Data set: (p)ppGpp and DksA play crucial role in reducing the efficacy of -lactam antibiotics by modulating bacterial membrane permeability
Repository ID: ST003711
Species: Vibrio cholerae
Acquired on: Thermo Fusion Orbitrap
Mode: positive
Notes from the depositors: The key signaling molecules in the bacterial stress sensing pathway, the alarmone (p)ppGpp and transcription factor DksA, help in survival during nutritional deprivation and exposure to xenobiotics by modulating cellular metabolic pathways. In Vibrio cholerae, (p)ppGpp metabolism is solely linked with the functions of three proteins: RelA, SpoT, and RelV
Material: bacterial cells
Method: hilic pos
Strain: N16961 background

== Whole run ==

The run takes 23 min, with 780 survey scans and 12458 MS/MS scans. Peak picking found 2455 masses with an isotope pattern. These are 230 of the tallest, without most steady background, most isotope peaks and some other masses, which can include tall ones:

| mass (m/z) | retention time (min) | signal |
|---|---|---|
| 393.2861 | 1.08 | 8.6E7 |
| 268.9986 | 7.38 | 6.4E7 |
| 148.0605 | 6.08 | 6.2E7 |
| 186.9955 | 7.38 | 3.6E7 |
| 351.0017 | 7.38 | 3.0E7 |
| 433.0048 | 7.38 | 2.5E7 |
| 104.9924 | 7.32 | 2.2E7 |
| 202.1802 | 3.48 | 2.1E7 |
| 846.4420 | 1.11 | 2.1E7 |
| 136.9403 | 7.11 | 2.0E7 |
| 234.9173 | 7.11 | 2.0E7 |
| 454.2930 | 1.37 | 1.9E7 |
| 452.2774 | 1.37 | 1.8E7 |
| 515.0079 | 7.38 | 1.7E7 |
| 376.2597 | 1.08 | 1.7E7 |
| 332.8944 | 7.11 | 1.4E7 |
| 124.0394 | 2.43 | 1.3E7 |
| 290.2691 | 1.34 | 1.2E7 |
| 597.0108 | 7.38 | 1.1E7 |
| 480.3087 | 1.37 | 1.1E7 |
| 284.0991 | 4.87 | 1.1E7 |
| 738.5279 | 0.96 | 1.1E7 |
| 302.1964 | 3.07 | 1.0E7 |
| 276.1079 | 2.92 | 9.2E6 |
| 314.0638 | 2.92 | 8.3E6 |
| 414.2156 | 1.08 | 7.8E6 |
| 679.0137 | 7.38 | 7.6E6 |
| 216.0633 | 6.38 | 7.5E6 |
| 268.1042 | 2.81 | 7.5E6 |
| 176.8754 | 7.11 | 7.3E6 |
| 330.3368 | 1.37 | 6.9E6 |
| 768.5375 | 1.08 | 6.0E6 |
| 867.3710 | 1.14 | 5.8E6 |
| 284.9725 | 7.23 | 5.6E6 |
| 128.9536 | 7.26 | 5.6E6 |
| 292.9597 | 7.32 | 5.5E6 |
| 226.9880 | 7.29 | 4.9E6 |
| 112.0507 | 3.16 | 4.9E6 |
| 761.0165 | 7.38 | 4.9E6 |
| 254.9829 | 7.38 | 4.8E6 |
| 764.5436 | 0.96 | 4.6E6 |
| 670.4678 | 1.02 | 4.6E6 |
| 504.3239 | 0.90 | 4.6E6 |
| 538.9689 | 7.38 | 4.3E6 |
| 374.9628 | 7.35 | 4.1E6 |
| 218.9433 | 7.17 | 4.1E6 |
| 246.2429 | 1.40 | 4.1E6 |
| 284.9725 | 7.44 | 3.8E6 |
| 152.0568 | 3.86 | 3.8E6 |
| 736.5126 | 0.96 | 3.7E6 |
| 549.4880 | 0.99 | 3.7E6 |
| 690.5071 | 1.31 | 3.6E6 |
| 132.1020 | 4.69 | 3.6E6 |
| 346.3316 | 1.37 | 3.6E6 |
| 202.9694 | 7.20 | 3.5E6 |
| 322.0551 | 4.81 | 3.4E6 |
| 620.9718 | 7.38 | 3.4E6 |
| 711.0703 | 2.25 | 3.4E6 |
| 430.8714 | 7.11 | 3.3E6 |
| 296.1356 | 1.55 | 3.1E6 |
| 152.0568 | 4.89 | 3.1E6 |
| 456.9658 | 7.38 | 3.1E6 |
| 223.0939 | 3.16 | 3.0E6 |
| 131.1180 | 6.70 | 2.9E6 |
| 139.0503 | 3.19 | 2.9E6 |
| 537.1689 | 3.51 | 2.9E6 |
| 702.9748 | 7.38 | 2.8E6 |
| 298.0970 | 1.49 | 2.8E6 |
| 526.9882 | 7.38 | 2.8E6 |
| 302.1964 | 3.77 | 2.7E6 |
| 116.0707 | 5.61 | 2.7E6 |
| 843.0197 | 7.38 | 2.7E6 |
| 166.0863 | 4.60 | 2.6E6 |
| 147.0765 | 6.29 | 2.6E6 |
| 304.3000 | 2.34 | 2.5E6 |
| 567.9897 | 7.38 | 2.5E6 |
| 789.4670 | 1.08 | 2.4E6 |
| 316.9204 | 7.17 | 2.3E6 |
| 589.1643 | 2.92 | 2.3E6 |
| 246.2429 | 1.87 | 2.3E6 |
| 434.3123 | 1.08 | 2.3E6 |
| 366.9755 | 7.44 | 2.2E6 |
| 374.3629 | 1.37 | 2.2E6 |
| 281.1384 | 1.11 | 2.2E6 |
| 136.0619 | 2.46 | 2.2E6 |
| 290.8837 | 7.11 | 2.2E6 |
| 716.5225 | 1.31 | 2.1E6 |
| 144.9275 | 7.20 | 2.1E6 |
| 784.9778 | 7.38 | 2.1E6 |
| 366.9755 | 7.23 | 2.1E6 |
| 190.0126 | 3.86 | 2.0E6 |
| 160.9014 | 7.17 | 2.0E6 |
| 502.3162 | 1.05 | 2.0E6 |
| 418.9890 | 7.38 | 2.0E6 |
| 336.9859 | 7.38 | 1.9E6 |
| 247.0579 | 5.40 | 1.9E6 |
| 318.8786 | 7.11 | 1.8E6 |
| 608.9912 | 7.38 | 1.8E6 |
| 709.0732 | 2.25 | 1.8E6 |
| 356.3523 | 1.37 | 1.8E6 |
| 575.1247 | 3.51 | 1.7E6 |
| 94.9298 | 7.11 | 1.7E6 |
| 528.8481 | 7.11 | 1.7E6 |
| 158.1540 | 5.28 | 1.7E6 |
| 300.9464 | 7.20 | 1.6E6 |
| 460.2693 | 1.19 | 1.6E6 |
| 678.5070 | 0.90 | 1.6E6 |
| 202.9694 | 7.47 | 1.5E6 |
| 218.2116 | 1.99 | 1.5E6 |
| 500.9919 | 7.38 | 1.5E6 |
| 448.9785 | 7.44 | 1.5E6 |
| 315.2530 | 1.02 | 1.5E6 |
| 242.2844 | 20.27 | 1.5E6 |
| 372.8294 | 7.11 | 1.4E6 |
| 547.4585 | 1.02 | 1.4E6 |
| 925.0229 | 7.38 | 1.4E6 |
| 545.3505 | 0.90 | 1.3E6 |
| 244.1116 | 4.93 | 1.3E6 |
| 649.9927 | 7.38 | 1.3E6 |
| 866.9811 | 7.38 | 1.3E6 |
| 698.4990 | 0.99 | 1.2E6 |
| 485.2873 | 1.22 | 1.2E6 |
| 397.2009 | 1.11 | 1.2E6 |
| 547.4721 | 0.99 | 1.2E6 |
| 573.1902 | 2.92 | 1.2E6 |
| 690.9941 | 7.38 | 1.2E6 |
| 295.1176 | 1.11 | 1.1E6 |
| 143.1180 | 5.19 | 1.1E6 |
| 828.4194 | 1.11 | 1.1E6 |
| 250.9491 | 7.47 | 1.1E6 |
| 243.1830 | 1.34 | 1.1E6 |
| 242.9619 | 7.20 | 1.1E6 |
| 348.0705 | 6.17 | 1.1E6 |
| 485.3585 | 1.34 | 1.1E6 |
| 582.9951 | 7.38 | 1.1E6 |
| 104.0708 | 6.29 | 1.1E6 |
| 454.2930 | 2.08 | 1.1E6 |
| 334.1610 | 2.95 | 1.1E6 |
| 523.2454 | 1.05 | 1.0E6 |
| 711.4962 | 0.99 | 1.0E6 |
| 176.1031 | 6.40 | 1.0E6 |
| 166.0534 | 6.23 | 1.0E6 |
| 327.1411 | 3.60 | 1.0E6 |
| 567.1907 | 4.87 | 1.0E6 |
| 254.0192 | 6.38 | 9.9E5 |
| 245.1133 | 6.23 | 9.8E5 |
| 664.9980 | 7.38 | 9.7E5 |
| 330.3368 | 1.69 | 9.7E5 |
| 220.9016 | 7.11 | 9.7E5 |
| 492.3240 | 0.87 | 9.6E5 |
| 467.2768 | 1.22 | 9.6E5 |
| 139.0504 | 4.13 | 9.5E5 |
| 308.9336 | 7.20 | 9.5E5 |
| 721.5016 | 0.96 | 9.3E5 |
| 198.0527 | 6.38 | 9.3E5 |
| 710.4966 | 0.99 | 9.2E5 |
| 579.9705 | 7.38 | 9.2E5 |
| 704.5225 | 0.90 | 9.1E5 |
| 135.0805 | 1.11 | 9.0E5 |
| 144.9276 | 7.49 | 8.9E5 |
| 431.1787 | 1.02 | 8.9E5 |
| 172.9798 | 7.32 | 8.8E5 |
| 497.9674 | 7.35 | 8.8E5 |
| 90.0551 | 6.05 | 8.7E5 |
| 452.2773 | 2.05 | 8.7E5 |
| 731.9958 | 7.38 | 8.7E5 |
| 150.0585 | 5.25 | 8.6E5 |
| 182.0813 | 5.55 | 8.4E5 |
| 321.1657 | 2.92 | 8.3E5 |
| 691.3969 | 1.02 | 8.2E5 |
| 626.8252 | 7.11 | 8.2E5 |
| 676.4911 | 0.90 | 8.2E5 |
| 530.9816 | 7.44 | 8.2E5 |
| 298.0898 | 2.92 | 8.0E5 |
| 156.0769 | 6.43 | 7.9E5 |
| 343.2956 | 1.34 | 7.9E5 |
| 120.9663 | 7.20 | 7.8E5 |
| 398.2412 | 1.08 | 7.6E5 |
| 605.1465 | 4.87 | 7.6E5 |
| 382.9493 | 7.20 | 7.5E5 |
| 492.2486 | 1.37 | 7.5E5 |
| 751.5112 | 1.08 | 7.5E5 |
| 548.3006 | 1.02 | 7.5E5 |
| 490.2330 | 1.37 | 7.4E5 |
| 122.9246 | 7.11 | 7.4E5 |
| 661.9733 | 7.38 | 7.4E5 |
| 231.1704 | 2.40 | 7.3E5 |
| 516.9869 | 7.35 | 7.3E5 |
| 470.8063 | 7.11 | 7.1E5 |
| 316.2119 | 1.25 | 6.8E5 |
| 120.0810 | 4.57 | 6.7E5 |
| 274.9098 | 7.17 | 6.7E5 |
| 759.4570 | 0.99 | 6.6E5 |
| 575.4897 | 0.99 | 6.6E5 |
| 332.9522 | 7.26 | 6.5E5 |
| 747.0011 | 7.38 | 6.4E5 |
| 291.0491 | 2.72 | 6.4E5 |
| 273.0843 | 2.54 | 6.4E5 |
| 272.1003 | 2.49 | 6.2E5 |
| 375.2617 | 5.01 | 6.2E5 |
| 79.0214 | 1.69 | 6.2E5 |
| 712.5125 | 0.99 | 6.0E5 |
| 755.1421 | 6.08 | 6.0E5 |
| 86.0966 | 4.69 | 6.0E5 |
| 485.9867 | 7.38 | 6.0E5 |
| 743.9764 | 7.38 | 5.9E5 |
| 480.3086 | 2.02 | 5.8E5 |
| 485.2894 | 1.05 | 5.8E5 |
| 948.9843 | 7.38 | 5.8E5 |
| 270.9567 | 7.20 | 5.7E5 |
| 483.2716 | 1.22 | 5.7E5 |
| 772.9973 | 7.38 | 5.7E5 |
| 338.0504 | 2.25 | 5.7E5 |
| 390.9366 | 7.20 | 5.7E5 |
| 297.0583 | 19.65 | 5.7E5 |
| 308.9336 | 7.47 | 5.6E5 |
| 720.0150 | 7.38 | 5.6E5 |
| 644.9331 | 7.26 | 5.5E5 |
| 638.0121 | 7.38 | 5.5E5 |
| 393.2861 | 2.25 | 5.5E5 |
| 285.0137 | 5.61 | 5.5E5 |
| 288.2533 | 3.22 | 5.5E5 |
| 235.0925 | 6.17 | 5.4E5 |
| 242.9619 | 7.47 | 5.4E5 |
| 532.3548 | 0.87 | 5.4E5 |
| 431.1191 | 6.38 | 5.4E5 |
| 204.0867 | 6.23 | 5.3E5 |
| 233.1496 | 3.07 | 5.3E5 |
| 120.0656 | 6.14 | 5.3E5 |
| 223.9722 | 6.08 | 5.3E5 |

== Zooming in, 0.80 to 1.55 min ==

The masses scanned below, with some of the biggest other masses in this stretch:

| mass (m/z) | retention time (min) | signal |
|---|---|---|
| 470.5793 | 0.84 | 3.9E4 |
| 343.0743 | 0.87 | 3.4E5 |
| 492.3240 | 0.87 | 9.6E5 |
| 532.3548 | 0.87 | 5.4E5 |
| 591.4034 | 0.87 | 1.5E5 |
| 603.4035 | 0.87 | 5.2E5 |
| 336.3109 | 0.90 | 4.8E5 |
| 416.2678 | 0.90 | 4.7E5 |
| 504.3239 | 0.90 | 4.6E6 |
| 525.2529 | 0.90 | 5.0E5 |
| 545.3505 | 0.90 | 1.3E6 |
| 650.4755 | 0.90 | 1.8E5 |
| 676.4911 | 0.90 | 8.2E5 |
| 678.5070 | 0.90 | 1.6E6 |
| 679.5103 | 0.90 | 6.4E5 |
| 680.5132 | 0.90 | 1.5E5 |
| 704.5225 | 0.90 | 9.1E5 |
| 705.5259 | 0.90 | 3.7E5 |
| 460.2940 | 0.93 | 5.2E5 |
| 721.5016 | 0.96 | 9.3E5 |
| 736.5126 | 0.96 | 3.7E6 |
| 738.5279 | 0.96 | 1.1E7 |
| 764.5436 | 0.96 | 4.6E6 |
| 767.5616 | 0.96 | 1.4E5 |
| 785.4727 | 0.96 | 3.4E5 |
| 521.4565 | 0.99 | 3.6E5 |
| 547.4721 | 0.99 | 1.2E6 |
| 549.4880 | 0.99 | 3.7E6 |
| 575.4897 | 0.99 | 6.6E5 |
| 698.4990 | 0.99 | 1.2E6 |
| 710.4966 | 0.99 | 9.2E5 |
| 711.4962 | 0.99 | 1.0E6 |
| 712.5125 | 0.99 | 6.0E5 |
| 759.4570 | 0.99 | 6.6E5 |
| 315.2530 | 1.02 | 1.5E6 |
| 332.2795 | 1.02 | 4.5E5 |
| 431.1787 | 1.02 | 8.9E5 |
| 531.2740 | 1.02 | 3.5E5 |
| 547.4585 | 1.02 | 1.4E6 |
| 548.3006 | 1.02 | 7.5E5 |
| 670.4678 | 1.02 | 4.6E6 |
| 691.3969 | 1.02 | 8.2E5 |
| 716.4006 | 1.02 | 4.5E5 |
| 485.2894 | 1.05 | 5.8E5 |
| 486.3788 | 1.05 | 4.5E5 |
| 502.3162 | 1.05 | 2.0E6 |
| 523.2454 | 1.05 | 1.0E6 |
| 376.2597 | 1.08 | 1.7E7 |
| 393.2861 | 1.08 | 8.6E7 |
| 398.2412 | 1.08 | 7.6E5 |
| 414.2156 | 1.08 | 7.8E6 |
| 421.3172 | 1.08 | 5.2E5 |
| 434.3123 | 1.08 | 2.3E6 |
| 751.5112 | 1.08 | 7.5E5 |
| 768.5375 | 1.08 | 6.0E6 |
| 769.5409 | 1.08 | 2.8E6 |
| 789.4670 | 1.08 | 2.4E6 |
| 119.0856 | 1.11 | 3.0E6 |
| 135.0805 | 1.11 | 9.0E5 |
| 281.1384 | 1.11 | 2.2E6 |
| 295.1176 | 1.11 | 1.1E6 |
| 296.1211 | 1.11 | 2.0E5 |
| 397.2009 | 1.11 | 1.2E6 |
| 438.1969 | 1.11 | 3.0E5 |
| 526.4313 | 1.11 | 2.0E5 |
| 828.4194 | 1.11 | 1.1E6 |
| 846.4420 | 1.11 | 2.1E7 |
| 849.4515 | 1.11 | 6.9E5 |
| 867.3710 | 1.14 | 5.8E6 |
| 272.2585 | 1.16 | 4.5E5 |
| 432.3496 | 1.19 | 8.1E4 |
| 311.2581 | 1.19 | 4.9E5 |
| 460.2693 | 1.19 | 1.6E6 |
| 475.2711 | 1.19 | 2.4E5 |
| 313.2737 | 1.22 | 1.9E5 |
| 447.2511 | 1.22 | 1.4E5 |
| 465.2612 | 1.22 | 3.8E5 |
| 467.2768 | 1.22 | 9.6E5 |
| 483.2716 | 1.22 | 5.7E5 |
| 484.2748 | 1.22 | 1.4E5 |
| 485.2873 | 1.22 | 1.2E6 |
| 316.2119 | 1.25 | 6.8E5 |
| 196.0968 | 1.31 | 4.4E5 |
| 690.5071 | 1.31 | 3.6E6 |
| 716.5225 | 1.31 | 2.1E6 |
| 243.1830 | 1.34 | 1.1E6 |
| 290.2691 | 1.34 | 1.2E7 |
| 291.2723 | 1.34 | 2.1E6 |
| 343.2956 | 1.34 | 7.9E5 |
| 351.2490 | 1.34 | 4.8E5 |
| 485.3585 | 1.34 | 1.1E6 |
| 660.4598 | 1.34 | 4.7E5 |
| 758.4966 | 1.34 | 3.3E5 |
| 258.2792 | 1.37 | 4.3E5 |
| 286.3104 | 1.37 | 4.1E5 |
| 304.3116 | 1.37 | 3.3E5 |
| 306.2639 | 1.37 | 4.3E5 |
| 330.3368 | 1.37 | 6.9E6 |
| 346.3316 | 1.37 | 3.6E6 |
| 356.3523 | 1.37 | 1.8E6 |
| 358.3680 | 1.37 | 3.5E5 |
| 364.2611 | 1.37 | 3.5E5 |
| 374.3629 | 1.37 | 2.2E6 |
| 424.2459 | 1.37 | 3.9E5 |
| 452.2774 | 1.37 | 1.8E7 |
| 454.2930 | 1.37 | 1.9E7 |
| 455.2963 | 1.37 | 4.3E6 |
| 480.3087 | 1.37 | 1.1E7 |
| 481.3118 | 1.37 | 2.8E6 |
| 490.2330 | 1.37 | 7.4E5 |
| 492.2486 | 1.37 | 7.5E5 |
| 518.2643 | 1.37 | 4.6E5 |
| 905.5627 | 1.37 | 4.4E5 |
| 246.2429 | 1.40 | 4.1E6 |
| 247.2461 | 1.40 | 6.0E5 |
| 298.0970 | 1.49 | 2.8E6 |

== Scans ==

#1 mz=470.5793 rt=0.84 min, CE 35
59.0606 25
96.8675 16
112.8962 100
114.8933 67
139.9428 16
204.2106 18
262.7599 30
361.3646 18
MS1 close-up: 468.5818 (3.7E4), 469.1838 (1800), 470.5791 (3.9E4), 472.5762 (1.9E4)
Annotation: Likely inorganic or metal-containing ion. Confidence 0.80.

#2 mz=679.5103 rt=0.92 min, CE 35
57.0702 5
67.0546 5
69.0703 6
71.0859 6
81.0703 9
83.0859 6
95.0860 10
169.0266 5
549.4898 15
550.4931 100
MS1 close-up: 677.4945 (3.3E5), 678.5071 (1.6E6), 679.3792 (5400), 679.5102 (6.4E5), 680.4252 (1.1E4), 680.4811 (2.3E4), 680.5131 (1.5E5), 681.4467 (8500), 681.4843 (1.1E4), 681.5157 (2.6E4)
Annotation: Ion formula C36H73NO8P+; adduct and structure open. The selected precursor is its M+1 isotope peak.

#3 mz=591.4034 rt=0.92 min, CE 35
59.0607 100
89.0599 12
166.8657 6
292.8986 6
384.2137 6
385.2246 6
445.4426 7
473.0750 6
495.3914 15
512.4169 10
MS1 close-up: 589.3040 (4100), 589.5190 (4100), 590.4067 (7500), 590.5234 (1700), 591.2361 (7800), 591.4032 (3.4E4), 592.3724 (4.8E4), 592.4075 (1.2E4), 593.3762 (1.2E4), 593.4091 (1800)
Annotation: No formula scored well. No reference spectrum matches.

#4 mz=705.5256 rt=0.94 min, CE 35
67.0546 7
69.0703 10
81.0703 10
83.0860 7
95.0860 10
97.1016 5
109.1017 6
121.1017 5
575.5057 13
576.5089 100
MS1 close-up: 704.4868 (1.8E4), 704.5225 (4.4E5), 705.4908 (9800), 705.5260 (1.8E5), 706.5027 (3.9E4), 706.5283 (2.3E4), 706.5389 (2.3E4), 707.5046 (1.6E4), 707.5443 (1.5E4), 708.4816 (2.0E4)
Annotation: Best ion formula, uncertain: C38H75NO8P+. The selected precursor is its M+1 isotope peak.

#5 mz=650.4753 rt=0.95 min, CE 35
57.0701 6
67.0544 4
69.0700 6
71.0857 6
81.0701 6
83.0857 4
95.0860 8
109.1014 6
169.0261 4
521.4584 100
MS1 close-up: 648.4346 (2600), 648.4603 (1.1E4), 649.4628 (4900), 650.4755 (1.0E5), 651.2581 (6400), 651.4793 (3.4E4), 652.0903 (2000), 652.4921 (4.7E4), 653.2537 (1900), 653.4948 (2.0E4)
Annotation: C34H69NO8P+; most likely C34H65O8P as [M+NH4]+. No structure assigned. Confidence 0.93. Class: Glycerophospholipids.
Peaks: 521.4584 C33H61O4+; 169.0261 C4H10O5P+; 109.1014 C8H13+; 95.0860 C7H11+; 81.0701 C6H9+; 71.0857 C5H11+; 69.0700 C5H9+; 67.0544 C5H7+; 57.0701 C4H9+

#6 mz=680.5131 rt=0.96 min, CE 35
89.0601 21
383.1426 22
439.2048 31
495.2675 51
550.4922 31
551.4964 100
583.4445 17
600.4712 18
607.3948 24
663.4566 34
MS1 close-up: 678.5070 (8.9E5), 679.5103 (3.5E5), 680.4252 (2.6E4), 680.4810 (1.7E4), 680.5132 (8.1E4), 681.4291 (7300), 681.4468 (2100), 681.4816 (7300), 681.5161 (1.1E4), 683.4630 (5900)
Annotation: Best ion formula, uncertain: C36H73NO8P+. The selected precursor is its M+2 isotope peak.

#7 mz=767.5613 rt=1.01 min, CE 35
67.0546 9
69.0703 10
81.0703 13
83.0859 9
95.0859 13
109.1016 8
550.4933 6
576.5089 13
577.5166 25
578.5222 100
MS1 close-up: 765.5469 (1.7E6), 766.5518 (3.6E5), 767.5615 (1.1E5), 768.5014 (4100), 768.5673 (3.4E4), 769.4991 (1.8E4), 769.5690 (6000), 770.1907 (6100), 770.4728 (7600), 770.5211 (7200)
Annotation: Best ion formula, uncertain: C40H81NO10P+.

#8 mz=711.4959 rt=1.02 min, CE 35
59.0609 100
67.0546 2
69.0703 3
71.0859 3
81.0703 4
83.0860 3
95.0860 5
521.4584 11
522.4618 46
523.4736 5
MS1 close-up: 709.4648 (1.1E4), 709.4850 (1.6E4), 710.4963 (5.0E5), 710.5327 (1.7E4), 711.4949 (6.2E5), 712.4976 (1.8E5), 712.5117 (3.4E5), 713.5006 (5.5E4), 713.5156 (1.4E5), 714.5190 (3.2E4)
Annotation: Best ion formula, uncertain: C42H67N2O7+. This ion alone may not settle the call. Confidence 0.72.
Peaks: 521.4584 C33H61O4+; 95.0860 C7H11+; 59.0609 C2H7N2+

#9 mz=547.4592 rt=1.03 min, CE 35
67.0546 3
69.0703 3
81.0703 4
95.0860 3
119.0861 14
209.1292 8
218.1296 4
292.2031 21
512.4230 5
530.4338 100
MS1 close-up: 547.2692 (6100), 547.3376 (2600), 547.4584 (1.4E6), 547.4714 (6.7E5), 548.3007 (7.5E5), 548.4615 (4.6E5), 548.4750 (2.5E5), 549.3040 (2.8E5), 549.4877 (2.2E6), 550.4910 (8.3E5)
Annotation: C32H59N4O3+; most likely C32H55N3O3 as [M+NH4]+. No structure assigned. Confidence 0.81.
Peaks: 530.4338 C32H56N3O3+ (NH3 lost); 512.4230 C32H54N3O2+ (H2O + NH3 lost); 292.2031 C16H26N3O2+; 218.1296 C12H16N3O+; 209.1292 C11H17N2O2+; 119.0861 C9H11+
Possible structures for C32H55N3O3 [M+NH4]+ (probability): CCCCCCCCCCCCCCCC(=O)Nc1cc(NC(=O)C(C)(C)C)cc(NC(=O)C(C)(C)C)c1 (in silico) 0.18; something else 0.82

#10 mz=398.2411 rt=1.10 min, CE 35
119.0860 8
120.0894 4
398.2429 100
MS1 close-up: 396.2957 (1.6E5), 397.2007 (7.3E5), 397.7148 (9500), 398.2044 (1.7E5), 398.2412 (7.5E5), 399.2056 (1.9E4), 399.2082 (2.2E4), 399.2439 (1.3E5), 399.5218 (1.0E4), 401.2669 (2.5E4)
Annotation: Likely CC(C)(C)C(=O)Nc1cc(NC(=O)C(C)(C)C)cc(NC(=O)C(C)(C)C)c1 (C21H33N3O3, [M+Na]+). This ion alone may not settle the call. Confidence 0.70.
Peaks: 398.2429 precursor; 119.0860 C9H11+

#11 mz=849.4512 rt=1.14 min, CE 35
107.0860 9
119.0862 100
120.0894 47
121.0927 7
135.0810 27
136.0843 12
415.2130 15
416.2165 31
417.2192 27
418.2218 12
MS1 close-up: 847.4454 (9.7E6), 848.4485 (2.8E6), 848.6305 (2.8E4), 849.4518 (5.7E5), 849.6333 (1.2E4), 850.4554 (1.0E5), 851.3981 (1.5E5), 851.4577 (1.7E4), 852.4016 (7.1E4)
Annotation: No formula scored well. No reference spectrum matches.

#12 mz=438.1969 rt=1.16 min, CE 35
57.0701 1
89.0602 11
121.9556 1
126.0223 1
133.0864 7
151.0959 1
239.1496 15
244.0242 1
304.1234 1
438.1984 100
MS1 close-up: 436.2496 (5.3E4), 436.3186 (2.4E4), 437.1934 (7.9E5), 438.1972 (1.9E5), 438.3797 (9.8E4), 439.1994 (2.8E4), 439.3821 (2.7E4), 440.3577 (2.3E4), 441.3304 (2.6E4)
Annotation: No formula scored well. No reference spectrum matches.

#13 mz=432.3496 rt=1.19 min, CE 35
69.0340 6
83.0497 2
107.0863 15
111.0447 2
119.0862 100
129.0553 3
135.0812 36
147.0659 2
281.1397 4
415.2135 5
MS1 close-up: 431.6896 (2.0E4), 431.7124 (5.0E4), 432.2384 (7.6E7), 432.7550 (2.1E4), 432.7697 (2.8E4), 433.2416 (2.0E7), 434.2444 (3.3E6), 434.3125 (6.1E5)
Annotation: Tentative formulas, best first: C24H50NO3S+ 0.08. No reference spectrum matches. The spectrum may be mixed.

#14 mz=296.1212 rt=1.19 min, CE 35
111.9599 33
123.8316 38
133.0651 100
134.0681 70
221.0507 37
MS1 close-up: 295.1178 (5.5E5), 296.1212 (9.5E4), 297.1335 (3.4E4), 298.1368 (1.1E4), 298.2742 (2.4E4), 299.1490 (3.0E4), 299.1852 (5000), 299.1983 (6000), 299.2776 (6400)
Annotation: Best ion formula, uncertain: C15H19O6+. The selected precursor is its M+1 isotope peak.

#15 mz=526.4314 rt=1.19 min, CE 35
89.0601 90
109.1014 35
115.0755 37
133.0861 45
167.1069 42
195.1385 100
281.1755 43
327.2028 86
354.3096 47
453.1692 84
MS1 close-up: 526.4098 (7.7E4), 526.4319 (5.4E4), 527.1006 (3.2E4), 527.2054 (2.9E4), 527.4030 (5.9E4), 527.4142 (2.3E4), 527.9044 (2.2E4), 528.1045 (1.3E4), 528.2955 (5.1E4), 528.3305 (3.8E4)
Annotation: C27H60NO8+; most likely C27H56O8 as [M+NH4]+. No structure assigned. Confidence 0.90. Class: Organooxygen compounds. This scan alone may not settle the call. The spectrum may be mixed.
Peaks: 327.2028 C14H31O8+; 281.1755 C16H25O4+; 195.1385 C12H19O2+; 167.1069 C10H15O2+; 115.0755 C6H11O2+; 109.1014 C8H13+
Possible structures for C27H56O8 [M+NH4]+ (probability): CCCCCCCCCCCCCOCCOCCOCCOCCOCCOCCOCCO 0.17; CCCCCCCCCCCC(C)OCCOCCOCCOCCOCCOCCOCCO (in silico) 0.09; something else 0.74

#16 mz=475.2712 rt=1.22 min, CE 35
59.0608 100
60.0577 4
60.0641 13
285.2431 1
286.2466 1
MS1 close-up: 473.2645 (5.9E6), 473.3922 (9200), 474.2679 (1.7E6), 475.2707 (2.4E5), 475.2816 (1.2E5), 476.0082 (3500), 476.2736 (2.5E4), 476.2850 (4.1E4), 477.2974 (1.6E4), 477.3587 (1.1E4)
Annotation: Tentative formulas, best first: C28H35N4O3+ 0.10. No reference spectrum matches.

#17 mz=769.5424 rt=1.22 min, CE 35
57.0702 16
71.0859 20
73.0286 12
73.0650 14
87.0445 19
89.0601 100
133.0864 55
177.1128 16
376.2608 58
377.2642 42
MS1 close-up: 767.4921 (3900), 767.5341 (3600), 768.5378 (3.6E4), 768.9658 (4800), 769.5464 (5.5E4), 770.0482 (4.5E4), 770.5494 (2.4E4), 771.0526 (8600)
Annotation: No formula scored well. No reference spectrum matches.

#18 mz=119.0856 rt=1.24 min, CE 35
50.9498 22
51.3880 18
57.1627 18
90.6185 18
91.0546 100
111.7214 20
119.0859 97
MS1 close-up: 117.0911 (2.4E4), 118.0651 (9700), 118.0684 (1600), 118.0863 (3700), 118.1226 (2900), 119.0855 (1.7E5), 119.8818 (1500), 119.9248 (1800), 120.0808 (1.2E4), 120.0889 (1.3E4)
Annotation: Ion formula C9H11+; adduct and structure open. This scan alone may not settle the call. Confidence 0.98.
Peaks: 119.0859 precursor; 91.0546 C7H7+ (C2H4 lost)

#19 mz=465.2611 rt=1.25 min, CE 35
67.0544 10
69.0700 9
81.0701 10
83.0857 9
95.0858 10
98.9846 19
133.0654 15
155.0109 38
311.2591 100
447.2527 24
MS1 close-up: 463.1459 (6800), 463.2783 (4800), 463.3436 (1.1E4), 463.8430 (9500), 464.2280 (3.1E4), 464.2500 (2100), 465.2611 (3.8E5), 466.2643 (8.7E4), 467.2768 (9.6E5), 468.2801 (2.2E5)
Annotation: A weak lead: LPG 16:1, C22H43O9P, [M+H-H2O]+. Confidence 0.58.
Peaks: 447.2527 C22H40O7P+ (H2O lost); 311.2591 C19H35O3+; 155.0109 C3H8O5P+; 133.0654 C9H9O+; 98.9846 H4O4P+; 95.0858 C7H11+; 83.0857 C6H11+; 81.0701 C6H9+; 69.0700 C5H9+; 67.0544 C5H7+

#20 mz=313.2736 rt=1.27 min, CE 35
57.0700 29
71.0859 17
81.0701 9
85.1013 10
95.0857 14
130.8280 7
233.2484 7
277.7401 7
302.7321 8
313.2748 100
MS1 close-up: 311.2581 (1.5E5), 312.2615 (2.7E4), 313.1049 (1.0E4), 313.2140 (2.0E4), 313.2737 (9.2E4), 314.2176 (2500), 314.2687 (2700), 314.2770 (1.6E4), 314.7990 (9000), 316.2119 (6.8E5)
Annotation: Ion formula C19H37O3+; adduct and structure open. Confidence 0.99.
Peaks: 313.2748 precursor; 95.0857 C7H11+; 85.1013 C6H13+; 81.0701 C6H9+; 71.0859 C5H11+; 57.0700 C4H9+

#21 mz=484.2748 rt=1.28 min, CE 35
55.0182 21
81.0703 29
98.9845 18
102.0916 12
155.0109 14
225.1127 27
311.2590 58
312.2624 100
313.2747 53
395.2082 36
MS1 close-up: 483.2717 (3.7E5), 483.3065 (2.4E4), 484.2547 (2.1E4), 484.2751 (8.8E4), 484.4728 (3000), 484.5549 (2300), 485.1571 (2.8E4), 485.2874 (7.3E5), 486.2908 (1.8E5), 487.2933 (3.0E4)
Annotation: Best ion formula, uncertain: C22H44O9P+. The selected precursor is its M+1 isotope peak. Confidence 0.63.

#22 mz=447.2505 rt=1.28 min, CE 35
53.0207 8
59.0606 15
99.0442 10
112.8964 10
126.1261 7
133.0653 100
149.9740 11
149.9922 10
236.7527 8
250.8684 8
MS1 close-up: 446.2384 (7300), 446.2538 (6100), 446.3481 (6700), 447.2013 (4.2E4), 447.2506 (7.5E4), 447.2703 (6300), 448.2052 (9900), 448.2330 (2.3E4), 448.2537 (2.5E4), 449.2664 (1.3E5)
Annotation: Comes out with scan 19, and together they fit one molecule, C22H43O9P, as [M+H-H2O]+ there and [M+H-2H2O]+ here. Without that clue: No formula scored well. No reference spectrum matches.

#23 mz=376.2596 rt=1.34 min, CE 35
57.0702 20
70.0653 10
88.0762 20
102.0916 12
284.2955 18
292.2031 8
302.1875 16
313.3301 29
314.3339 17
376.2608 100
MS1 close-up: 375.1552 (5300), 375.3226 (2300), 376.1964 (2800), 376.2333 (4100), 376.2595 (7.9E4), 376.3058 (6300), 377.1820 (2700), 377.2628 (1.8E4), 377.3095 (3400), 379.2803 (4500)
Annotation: This mass peaks at the same time as that of scan 10, and together they fit one molecule, C21H33N3O3, as [M+Na]+ there and [M+H]+ here. That would make the ion C21H34N3O3+.
Peaks: 376.2608 precursor; 302.1875 C17H24N3O2+ (C4H10O lost); 292.2031 C16H26N3O2+ (C5H8O lost); 102.0916 C5H12NO+; 88.0762 C4H10NO+; 70.0653 C4H8N+; 57.0702 C4H9+

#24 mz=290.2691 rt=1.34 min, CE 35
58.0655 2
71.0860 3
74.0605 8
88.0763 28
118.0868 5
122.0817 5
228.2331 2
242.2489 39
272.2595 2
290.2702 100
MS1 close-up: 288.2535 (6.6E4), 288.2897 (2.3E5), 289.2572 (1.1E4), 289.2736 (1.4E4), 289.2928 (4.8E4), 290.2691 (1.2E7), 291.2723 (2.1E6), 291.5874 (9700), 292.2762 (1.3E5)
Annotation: Best ion formula, uncertain: C16H36NO3+. Confidence 0.50.
Peaks: 290.2702 precursor; 272.2595 C16H34NO2+ (H2O lost); 242.2489 C15H32NO+ (CH4O2 lost); 228.2331 C14H30NO+ (C2H6O2 lost); 122.0817 C4H12NO3+; 118.0868 C5H12NO2+; 88.0763 C4H10NO+; 74.0605 C3H8NO+; 71.0860 C5H11+; 58.0655 C3H8N+

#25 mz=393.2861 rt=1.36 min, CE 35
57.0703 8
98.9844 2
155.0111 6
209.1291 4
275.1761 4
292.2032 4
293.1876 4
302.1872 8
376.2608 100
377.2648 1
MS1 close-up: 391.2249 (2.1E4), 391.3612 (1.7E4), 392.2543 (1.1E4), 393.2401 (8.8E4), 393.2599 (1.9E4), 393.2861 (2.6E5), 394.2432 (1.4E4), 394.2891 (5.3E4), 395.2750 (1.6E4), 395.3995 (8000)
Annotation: This mass peaks at the same time as that of scan 10, and together they fit one molecule, C21H33N3O3, as [M+Na]+ there and [M+NH4]+ here. Tentatively CC(C)(C)C(=O)Nc1cc(NC(=O)C(C)(C)C)cc(NC(=O)C(C)(C)C)c1 or a related isomer (C21H33N3O3, [M+NH4]+). Confidence 0.51.
Peaks: 376.2608 C21H34N3O3+ (NH3 lost); 209.1291 C11H17N2O2+; 57.0703 C4H9+
Possible structures for C21H33N3O3 [M+NH4]+ (probability): CC(C)(C)C(=O)Nc1cc(NC(=O)C(C)(C)C)cc(NC(=O)C(C)(C)C)c1 0.36; something else 0.64

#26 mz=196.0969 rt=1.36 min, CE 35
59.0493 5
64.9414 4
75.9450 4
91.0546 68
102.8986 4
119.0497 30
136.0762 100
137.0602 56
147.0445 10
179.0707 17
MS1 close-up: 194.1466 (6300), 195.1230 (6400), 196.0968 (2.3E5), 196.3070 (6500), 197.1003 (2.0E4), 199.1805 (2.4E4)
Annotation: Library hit: Tyrosine methyl ester; C10H13NO3; [M+H]+; COC(=O)C(N)Cc1ccc(O)cc1.
Peaks: 179.0707 C10H11O3+ (NH3 lost); 147.0445 C9H7O2+; 137.0602 C8H9O2+ (C2H5NO lost); 136.0762 C8H10NO+ tyrosine immonium; 119.0497 C8H7O+ (C2H7NO2 lost); 91.0546 C7H7+ benzyl/tropylium

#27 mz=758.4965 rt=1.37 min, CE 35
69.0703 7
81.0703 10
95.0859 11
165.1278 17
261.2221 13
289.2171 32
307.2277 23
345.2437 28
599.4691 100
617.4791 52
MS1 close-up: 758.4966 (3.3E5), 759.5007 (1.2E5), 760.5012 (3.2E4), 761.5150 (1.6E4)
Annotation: Best ion formula, uncertain: C40H73NO10P+. Confidence 0.83.
Peaks: 617.4791 C38H65O6+; 345.2437 C22H33O3+; 307.2277 C19H31O3+; 289.2171 C19H29O2+; 261.2221 C18H29O+; 165.1278 C11H17O+; 95.0859 C7H11+; 81.0703 C6H9+; 69.0703 C5H9+

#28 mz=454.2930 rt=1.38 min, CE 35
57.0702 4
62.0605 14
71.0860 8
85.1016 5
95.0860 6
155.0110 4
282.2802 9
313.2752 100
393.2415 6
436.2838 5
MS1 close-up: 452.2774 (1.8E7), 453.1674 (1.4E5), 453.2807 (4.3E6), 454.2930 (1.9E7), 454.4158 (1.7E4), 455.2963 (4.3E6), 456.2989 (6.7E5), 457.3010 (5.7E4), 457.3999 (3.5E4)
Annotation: Level 3: LPE 16:0 | C21H44NO7P | [M+H]+.
Peaks: 436.2838 C21H43NO6P+ (H2O lost); 393.2415 C19H38O6P+ (C2H7NO lost); 313.2752 C19H37O3+; 282.2802 C18H36NO+; 155.0110 C3H8O5P+; 95.0860 C7H11+; 85.1016 C6H13+; 71.0860 C5H11+; 62.0605 C2H8NO+

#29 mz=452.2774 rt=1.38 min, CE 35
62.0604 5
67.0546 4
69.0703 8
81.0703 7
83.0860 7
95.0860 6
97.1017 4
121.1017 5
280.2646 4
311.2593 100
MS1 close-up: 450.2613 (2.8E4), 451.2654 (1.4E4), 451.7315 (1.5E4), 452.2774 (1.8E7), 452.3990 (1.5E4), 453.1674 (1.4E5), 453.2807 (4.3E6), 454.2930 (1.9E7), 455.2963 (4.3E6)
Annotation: LPE 16:1, C21H42NO7P, [M+H]+; lysophosphatidylethanolamine by its class-specific fragments.
Peaks: 311.2593 C19H35O3+; 280.2646 C18H34NO+; 121.1017 C9H13+; 97.1017 C7H13+; 95.0860 C7H11+; 83.0860 C6H11+; 81.0703 C6H9+; 69.0703 C5H9+; 67.0546 C5H7+; 62.0604 C2H8NO+

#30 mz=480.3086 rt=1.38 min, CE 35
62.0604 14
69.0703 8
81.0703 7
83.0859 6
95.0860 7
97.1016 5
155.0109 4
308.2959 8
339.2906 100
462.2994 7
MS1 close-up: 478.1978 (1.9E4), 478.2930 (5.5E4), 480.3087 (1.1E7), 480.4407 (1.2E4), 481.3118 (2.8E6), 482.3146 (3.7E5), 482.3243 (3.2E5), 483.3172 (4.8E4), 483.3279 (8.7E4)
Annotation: [M+H]+ of LPE 18:1, C23H46NO7P (rule-based lipid annotation).
Peaks: 462.2994 C23H45NO6P+ (H2O lost); 339.2906 C21H39O3+; 308.2959 C20H38NO+; 155.0109 C3H8O5P+; 97.1016 C7H13+; 95.0860 C7H11+; 83.0859 C6H11+; 81.0703 C6H9+; 69.0703 C5H9+; 62.0604 C2H8NO+

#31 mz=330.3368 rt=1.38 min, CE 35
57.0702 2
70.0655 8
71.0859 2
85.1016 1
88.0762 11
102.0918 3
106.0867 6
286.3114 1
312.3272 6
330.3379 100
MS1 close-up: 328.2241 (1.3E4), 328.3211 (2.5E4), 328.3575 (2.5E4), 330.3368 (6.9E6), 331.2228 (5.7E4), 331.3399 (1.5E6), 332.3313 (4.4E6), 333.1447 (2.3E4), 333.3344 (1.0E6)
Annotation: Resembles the [M+H]+ spectrum of Lauryldiethanolamine (CCCCCCCCCCCCN(CCO)CCO, m/z 274.2741); the precursor differs by +C4H8. That gives C20H43NO2 ([M+H]+). Likely change: C4H8 more (longer chain).
Peaks: 330.3379 precursor; 312.3272 C20H42NO+ (H2O lost); 286.3114 C18H40NO+ (C2H4O lost); 106.0867 C4H12NO2+; 102.0918 C5H12NO+; 88.0762 C4H10NO+; 85.1016 C6H13+; 71.0859 C5H11+; 70.0655 C4H8N+; 57.0702 C4H9+

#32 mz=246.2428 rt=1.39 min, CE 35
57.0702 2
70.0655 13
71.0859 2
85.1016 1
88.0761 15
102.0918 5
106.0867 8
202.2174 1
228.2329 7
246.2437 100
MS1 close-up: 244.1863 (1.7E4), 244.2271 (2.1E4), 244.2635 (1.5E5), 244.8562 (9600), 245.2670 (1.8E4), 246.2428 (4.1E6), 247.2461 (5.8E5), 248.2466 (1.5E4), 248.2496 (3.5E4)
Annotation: Ion formula C14H32NO2+; adduct and structure open. Confidence 1.00.
Peaks: 246.2437 precursor; 228.2329 C14H30NO+ (H2O lost); 202.2174 C12H28NO+ (C2H4O lost); 85.1016 C6H13+; 71.0859 C5H11+; 57.0702 C4H9+

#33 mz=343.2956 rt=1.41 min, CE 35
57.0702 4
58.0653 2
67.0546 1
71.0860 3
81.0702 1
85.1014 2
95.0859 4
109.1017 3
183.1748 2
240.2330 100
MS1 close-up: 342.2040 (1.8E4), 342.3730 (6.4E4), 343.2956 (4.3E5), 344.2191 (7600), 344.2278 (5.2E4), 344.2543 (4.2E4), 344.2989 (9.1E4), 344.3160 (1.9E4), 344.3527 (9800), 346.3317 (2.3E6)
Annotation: Lauramidopropyl betaine, C19H39N2O3, [M]+, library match (level 2). SMILES CCCCCCCCCCCC(=O)NCCC[N+](C)(C)CC(=O)O The spectrum does not place double bonds or branches.
Peaks: 240.2330 C15H30NO+; 109.1017 C8H13+; 95.0859 C7H11+; 85.1014 C6H13+; 71.0860 C5H11+; 67.0546 C5H7+; 57.0702 C4H9+

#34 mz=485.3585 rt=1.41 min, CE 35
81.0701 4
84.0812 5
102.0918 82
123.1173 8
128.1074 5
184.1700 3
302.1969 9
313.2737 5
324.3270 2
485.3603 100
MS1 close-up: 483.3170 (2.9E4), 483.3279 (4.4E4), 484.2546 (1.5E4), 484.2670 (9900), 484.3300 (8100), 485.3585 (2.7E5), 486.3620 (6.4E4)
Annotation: Likely CC1(C)CC(OC(=O)CCC(=O)OC2CC(C)(C)N(CCO)C(C)(C)C2)CC(C)(C)N1CCO (C26H48N2O6, [M+H]+). Confidence 0.72. Class: Piperidines.
Peaks: 485.3603 precursor; 302.1969 C15H28NO5+ (*OC(=O)CCC(=O)OC1CC(C)(C)N(CCO)C(C)(C)C1); 128.1074 C7H14NO+; 123.1173 C9H15+; 102.0918 C5H12NO+; 84.0812 C5H10N+ tetrahydropyridinium (piperidine type); 81.0701 C6H9+
Possible structures for C26H48N2O6 [M+H]+ (probability): CC1(C)CC(OC(=O)CCC(=O)OC2CC(C)(C)N(CCO)C(C)(C)C2)CC(C)(C)N1CCO 0.72; CCON1C(C)(C)CC(OC(=O)CCC(=O)OC2CC(C)(C)N(OCC)C(C)(C)C2)CC1(C)C 0.04; something else 0.24

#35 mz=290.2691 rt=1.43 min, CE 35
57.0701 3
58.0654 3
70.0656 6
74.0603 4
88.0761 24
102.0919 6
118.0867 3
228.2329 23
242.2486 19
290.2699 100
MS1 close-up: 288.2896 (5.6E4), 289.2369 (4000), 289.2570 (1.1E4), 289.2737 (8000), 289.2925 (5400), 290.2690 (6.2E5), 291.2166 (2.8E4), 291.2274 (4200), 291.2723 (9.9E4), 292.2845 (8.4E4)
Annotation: Best ion formula, uncertain: C16H36NO3+. This scan alone may not settle the call. Confidence 0.82.
Peaks: 290.2699 precursor; 242.2486 C15H32NO+ (CH4O2 lost); 228.2329 C14H30NO+ (C2H6O2 lost); 118.0867 C5H12NO2+; 102.0919 C5H12NO+; 88.0761 C4H10NO+; 74.0603 C3H8NO+; 70.0656 C4H8N+; 58.0654 C3H8N+; 57.0701 C4H9+

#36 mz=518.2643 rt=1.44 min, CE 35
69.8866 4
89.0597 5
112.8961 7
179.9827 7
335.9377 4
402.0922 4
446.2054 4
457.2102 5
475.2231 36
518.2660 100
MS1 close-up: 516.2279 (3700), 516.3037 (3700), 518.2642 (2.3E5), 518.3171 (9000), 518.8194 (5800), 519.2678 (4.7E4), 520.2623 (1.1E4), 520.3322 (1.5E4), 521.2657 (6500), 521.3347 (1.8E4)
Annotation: Appears at about the same time as scan 30, and the two masses fit one molecule, C23H46NO7P, as [M+H]+ there and [M+K]+ here. Lipid LPE 18:1 (C23H46NO7P, [M+K]+); chains and positions are not fixed. This ion alone may not settle the call. Confidence 0.91.
Peaks: 518.2660 precursor; 475.2231 C21H41KO7P+ (C2H5N lost); 179.9827 C2H8KNO4P+; 89.0597 C4H9O2+

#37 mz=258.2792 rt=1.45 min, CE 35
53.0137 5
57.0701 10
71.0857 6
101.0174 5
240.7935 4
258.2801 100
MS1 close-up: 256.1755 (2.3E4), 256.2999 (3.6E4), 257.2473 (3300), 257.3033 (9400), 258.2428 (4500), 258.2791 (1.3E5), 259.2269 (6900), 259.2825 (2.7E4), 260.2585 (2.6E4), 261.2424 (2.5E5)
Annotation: Ion formula C16H36NO+; adduct and structure open. Confidence 0.93.
Peaks: 258.2801 precursor; 71.0857 C5H11+; 57.0701 C4H9+

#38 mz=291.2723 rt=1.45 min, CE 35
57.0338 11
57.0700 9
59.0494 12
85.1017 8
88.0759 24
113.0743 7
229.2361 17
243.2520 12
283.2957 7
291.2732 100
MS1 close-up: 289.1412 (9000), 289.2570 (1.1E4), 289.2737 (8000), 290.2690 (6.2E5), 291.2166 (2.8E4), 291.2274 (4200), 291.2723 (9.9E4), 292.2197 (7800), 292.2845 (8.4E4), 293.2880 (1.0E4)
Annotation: Best ion formula, uncertain: C16H36NO3+. The selected precursor is its M+1 isotope peak. Confidence 0.79.

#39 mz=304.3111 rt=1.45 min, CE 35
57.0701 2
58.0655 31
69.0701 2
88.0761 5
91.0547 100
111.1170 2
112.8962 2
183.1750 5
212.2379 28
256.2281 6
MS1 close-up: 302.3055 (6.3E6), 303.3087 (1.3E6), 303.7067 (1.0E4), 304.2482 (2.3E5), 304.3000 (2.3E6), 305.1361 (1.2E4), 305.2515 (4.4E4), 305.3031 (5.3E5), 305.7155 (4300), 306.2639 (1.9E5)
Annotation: No formula scored well. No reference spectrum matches. The spectrum may be mixed.

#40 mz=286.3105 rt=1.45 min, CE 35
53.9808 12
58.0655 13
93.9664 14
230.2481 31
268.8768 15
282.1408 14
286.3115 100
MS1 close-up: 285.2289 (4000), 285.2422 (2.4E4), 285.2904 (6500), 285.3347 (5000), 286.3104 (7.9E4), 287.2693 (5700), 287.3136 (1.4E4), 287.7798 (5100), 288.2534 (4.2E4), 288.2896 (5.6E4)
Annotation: Best ion formula, uncertain: C18H40NO+.

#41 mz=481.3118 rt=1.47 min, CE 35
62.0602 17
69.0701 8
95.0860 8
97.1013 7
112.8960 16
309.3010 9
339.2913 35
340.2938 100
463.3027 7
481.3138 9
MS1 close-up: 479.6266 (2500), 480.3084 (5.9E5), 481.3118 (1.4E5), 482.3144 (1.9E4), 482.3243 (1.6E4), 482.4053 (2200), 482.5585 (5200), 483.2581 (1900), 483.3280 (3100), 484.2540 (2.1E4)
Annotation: Ion formula C23H47NO7P+; adduct and structure open. The selected precursor is its M+1 isotope peak.

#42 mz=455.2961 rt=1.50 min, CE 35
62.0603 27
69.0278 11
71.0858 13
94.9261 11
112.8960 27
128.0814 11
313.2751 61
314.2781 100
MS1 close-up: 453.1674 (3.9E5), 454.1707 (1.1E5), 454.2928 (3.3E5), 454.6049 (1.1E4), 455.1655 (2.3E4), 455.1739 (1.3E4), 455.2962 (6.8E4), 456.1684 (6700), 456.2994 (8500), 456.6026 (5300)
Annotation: Ion formula C21H45NO7P+; adduct and structure open. The selected precursor is its M+1 isotope peak.

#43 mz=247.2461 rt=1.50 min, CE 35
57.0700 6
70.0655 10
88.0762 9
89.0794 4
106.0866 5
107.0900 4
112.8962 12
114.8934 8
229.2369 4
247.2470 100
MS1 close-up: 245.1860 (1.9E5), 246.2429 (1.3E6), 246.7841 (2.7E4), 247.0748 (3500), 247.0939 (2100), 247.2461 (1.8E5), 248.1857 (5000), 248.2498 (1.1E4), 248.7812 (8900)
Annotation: Ion formula C14H32NO2+; adduct and structure open. The selected precursor is its M+1 isotope peak.

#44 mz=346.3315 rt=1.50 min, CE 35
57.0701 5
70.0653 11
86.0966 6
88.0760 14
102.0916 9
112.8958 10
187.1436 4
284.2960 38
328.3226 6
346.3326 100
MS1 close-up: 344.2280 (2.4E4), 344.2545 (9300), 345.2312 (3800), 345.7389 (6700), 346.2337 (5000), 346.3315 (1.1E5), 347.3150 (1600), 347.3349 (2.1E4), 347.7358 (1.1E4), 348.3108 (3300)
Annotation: Tentatively 2-[2-(2-hydroxyethoxy)ethyl-tetradecylamino]ethanol, CCCCCCCCCCCCCCN(CCO)CCOCCO or a related isomer (C20H43NO3, [M+H]+). Confidence 0.67. Class: Organonitrogen compounds.
Peaks: 346.3326 precursor; 328.3226 C20H42NO2+ (H2O lost); 284.2960 C18H38NO+ (C2H6O2 lost); 102.0916 C5H12NO+; 88.0760 C4H10NO+; 86.0966 C5H12N+; 70.0653 C4H8N+; 57.0701 C4H9+

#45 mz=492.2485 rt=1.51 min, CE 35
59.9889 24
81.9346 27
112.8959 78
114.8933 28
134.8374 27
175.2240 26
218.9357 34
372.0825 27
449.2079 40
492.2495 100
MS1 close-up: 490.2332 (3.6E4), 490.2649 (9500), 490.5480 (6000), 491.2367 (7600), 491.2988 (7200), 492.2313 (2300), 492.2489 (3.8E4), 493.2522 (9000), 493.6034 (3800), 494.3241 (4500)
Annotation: Appears at about the same time as scan 28, and the two masses fit one molecule, C21H44NO7P, as [M+H]+ there and [M+K]+ here. So this ion is probably C21H44KNO7P+.

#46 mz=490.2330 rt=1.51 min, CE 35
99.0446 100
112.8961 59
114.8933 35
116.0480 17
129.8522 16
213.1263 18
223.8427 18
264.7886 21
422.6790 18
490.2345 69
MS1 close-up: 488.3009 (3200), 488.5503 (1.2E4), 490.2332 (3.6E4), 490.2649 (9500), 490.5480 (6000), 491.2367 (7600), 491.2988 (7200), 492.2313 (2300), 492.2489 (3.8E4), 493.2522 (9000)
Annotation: Comes out with scan 29, and the two masses fit one molecule, C21H42NO7P, as [M+H]+ there and [M+K]+ here. That would make the ion C21H42KNO7P+.

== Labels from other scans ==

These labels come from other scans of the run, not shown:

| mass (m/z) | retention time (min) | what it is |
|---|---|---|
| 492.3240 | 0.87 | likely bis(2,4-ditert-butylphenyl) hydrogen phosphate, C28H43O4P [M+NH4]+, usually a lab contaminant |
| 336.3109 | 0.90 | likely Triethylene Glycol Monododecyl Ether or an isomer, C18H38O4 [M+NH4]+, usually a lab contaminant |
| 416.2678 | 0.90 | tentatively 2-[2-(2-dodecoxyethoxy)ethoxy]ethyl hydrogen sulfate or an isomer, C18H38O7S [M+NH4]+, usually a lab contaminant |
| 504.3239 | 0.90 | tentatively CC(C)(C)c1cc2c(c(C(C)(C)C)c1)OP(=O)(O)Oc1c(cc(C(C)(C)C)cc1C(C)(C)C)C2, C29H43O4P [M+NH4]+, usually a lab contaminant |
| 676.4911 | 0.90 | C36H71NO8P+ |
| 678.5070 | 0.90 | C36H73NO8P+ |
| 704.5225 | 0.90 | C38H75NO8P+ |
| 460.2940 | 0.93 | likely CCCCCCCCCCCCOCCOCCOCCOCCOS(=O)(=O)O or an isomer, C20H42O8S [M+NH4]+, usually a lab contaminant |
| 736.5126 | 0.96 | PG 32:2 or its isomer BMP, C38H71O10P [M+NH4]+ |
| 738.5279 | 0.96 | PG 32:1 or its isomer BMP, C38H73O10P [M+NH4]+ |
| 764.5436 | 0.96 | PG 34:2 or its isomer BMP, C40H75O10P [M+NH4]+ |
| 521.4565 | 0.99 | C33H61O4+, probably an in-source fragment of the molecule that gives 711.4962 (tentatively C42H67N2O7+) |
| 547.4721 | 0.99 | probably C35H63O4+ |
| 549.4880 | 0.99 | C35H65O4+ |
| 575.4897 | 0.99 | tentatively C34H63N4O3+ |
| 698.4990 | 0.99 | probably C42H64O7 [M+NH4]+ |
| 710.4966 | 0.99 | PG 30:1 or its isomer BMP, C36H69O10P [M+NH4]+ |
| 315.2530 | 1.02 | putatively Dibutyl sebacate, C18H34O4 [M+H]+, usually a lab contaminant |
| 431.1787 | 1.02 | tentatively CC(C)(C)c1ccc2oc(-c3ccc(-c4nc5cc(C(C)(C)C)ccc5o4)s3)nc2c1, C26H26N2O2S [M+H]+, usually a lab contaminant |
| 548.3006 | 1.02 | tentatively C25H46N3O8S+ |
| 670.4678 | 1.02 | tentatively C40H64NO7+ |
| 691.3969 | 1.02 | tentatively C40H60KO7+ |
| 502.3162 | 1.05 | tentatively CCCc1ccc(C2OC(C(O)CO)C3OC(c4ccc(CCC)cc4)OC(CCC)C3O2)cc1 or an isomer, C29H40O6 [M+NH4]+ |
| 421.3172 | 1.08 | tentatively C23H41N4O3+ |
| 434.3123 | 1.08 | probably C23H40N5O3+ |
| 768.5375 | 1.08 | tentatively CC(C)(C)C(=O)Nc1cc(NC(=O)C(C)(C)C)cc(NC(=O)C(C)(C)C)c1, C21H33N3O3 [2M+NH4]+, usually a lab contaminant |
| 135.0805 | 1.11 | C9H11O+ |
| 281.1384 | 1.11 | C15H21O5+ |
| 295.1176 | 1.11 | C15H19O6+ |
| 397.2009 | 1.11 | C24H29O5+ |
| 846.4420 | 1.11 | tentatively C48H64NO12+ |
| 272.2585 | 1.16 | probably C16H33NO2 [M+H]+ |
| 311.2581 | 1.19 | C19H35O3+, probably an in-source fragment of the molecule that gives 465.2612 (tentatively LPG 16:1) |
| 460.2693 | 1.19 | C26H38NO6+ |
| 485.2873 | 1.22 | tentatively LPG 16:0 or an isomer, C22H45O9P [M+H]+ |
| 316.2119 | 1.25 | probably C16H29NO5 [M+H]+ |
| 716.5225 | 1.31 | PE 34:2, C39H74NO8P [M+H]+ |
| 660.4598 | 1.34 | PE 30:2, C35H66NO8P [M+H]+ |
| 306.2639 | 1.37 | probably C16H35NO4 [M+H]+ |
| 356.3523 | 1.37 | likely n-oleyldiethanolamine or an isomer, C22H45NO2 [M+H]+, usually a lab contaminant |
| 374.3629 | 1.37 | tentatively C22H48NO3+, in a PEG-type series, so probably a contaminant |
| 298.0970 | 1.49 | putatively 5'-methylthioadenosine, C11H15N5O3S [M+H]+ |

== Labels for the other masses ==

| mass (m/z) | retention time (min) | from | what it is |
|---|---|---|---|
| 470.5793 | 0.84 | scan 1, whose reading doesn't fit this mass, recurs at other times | unlabelled (perhaps background, or a peak's tail) |
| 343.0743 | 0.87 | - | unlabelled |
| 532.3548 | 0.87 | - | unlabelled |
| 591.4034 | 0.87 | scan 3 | unlabelled |
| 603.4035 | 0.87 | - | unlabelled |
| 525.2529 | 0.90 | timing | probably [M+K]+ of the molecule that gives 504.3239 (C29H43O4P), usually a lab contaminant |
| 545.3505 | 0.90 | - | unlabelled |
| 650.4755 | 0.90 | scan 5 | probably C34H65O8P [M+NH4]+ |
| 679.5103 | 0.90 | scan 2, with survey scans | probably an isotope peak of 678.5070 |
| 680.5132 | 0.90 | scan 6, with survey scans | probably an isotope peak of 678.5070 |
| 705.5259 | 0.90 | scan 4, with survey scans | probably an isotope peak of 704.5225 |
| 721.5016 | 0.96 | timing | probably [M+H]+ of the molecule that gives 738.5279 (PG 32:1 or its isomer BMP) |
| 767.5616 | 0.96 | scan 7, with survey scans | probably an isotope peak of 764.5436 |
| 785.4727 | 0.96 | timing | probably [M+K]+ of the molecule that gives 764.5436 (PG 34:2 or its isomer BMP) |
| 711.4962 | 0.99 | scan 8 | tentatively C42H67N2O7+ |
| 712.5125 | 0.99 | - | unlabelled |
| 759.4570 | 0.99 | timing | probably [M+K]+ of the molecule that gives 738.5279 (PG 32:1 or its isomer BMP) |
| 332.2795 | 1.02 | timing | probably [M+NH4]+ of the molecule that gives 315.2530 (putatively Dibutyl sebacate), usually a lab contaminant |
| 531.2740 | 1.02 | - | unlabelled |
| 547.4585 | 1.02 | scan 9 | probably C32H55N3O3 [M+NH4]+ |
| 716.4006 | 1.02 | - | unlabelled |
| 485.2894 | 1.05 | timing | probably [M+H]+ of the molecule that gives 502.3162 (C29H40O6) |
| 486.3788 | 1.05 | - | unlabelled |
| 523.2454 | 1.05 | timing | probably [M+K]+ of the molecule that gives 502.3162 (C29H40O6) |
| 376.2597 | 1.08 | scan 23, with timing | probably [M+H]+ of the molecule that gives 398.2412 (C21H33N3O3), usually a lab contaminant |
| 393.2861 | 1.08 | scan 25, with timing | probably [M+NH4]+ of the molecule that gives 398.2412 (C21H33N3O3), usually a lab contaminant |
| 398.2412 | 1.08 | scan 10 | likely CC(C)(C)C(=O)Nc1cc(NC(=O)C(C)(C)C)cc(NC(=O)C(C)(C)C)c1, C21H33N3O3 [M+Na]+, usually a lab contaminant |
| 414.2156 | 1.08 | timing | probably [M+K]+ of the molecule that gives 398.2412 (C21H33N3O3), usually a lab contaminant |
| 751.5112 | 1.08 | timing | probably [2M+H]+ of the molecule that gives 398.2412 (C21H33N3O3), usually a lab contaminant |
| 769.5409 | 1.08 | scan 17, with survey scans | probably an isotope peak of 768.5375 |
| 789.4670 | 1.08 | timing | probably [2M+K]+ of the molecule that gives 398.2412 (C21H33N3O3), usually a lab contaminant |
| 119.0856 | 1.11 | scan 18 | probably C9H11+ |
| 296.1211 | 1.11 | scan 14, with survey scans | probably an isotope peak of 295.1176 |
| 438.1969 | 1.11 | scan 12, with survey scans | probably an isotope peak of 437.1933 |
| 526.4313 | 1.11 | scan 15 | probably C27H56O8 [M+NH4]+ (the spectrum may be mixed), in a PEG-type series, so probably a contaminant |
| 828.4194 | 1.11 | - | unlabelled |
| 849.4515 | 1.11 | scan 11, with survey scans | probably an isotope peak of 846.4420 |
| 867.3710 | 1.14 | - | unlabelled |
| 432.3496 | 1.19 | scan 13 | unlabelled |
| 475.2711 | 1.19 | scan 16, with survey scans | probably an isotope peak of 473.2646 |
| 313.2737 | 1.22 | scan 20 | C19H37O3+ |
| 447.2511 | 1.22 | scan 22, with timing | probably [M+H-2H2O]+ of the molecule that gives 465.2612 (tentatively LPG 16:1) |
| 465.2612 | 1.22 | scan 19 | tentatively LPG 16:1, C22H43O9P [M+H-H2O]+ |
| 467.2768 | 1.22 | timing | probably [M+H-H2O]+ of the molecule that gives 485.2873 (tentatively LPG 16:0 or an isomer) |
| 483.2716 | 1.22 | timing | probably [M+H]+ of the molecule that gives 465.2612 (tentatively LPG 16:1) |
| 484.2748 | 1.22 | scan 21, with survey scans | probably an isotope peak of 483.2716 |
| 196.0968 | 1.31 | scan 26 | putatively Tyrosine methyl ester, C10H13NO3 [M+H]+ |
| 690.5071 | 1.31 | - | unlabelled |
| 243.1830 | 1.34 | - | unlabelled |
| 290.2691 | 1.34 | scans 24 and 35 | tentatively C16H36NO3+ |
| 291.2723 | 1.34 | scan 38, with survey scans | probably an isotope peak of 290.2691 |
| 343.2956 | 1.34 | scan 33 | putatively Lauramidopropyl betaine or an isomer, C19H39N2O3 [M]+, usually a lab contaminant |
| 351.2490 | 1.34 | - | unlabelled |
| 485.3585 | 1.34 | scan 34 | likely CC1(C)CC(OC(=O)CCC(=O)OC2CC(C)(C)N(CCO)C(C)(C)C2)CC(C)(C)N1CCO, C26H48N2O6 [M+H]+, usually a lab contaminant |
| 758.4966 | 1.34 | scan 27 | tentatively C40H73NO10P+ |
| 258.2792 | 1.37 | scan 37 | C16H36NO+ |
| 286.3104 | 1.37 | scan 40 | tentatively C18H40NO+, in a PEG-type series, so probably a contaminant |
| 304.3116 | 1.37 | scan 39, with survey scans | probably an isotope peak of 302.3055 |
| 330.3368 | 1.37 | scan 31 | probably C20H43NO2 [M+H]+, in a PEG-type series, so probably a contaminant |
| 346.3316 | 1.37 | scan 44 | tentatively 2-[2-(2-hydroxyethoxy)ethyl-tetradecylamino]ethanol or an isomer, C20H43NO3 [M+H]+, usually a lab contaminant |
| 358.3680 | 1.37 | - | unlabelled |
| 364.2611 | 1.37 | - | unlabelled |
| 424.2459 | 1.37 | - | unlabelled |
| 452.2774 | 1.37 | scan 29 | LPE 16:1, C21H42NO7P [M+H]+ |
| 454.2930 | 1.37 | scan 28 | LPE 16:0, C21H44NO7P [M+H]+ |
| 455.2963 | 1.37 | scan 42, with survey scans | probably an isotope peak of 454.2930 |
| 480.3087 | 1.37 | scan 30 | LPE 18:1, C23H46NO7P [M+H]+ |
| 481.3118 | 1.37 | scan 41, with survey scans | probably an isotope peak of 480.3087 |
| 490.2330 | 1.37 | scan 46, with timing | probably [M+K]+ of the molecule that gives 452.2774 (LPE 16:1) |
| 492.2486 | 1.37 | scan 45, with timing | probably [M+K]+ of the molecule that gives 454.2930 (LPE 16:0) |
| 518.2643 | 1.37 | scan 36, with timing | probably [M+K]+ of the molecule that gives 480.3087 (LPE 18:1) |
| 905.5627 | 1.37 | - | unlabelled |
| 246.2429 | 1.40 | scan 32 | C14H32NO2+ |
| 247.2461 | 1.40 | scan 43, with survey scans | probably an isotope peak of 246.2429 |

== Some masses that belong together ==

- At 0.90 min, 2 masses probably come from one molecule, tentatively CC(C)(C)c1cc2c(c(C(C)(C)C)c1)OP(=O)(O)Oc1c(cc(C(C)(C)C)cc1C(C)(C)C)C2 (C29H43O4P), usually a lab contaminant: 504.3239 [M+NH4]+ and 525.2529 [M+K]+.
- At 0.96 min, 3 masses probably come from one molecule, PG 32:1 or its isomer BMP (C38H73O10P): 738.5279 [M+NH4]+, 721.5016 [M+H]+ and 759.4570 [M+K]+.
- At 0.96 min, 2 masses probably come from one molecule, PG 34:2 or its isomer BMP (C40H75O10P): 764.5436 [M+NH4]+ and 785.4727 [M+K]+.
- At 1.02 min, 2 masses probably come from one molecule, putatively Dibutyl sebacate (C18H34O4), usually a lab contaminant: 315.2530 [M+H]+ and 332.2795 [M+NH4]+.
- At 1.05 min, 3 masses probably come from one molecule, tentatively CCCc1ccc(C2OC(C(O)CO)C3OC(c4ccc(CCC)cc4)OC(CCC)C3O2)cc1 or an isomer (C29H40O6): 502.3162 [M+NH4]+, 485.2894 [M+H]+ and 523.2454 [M+K]+.
- At 1.08 min, 6 masses probably come from one molecule, likely CC(C)(C)C(=O)Nc1cc(NC(=O)C(C)(C)C)cc(NC(=O)C(C)(C)C)c1 (C21H33N3O3), usually a lab contaminant: 398.2412 [M+Na]+, 376.2597 [M+H]+, 393.2861 [M+NH4]+, 414.2156 [M+K]+, 751.5112 [2M+H]+ and 789.4670 [2M+K]+.
- At 1.22 min, 2 masses probably come from one molecule, tentatively LPG 16:0 or an isomer (C22H45O9P): 485.2873 [M+H]+ and 467.2768 [M+H-H2O]+.
- At 1.22 min, 4 masses probably come from one molecule, tentatively LPG 16:1 (C22H43O9P): 465.2612 [M+H-H2O]+, 483.2716 [M+H]+, 447.2511 [M+H-2H2O]+ and 311.2581 fragment.
- At 1.37 min, 2 masses probably come from one molecule, LPE 16:0 (C21H44NO7P): 454.2930 [M+H]+ and 492.2486 [M+K]+.
- At 1.37 min, 2 masses probably come from one molecule, LPE 16:1 (C21H42NO7P): 452.2774 [M+H]+ and 490.2330 [M+K]+.
- At 1.37 min, 2 masses probably come from one molecule, LPE 18:1 (C23H46NO7P): 480.3087 [M+H]+ and 518.2643 [M+K]+.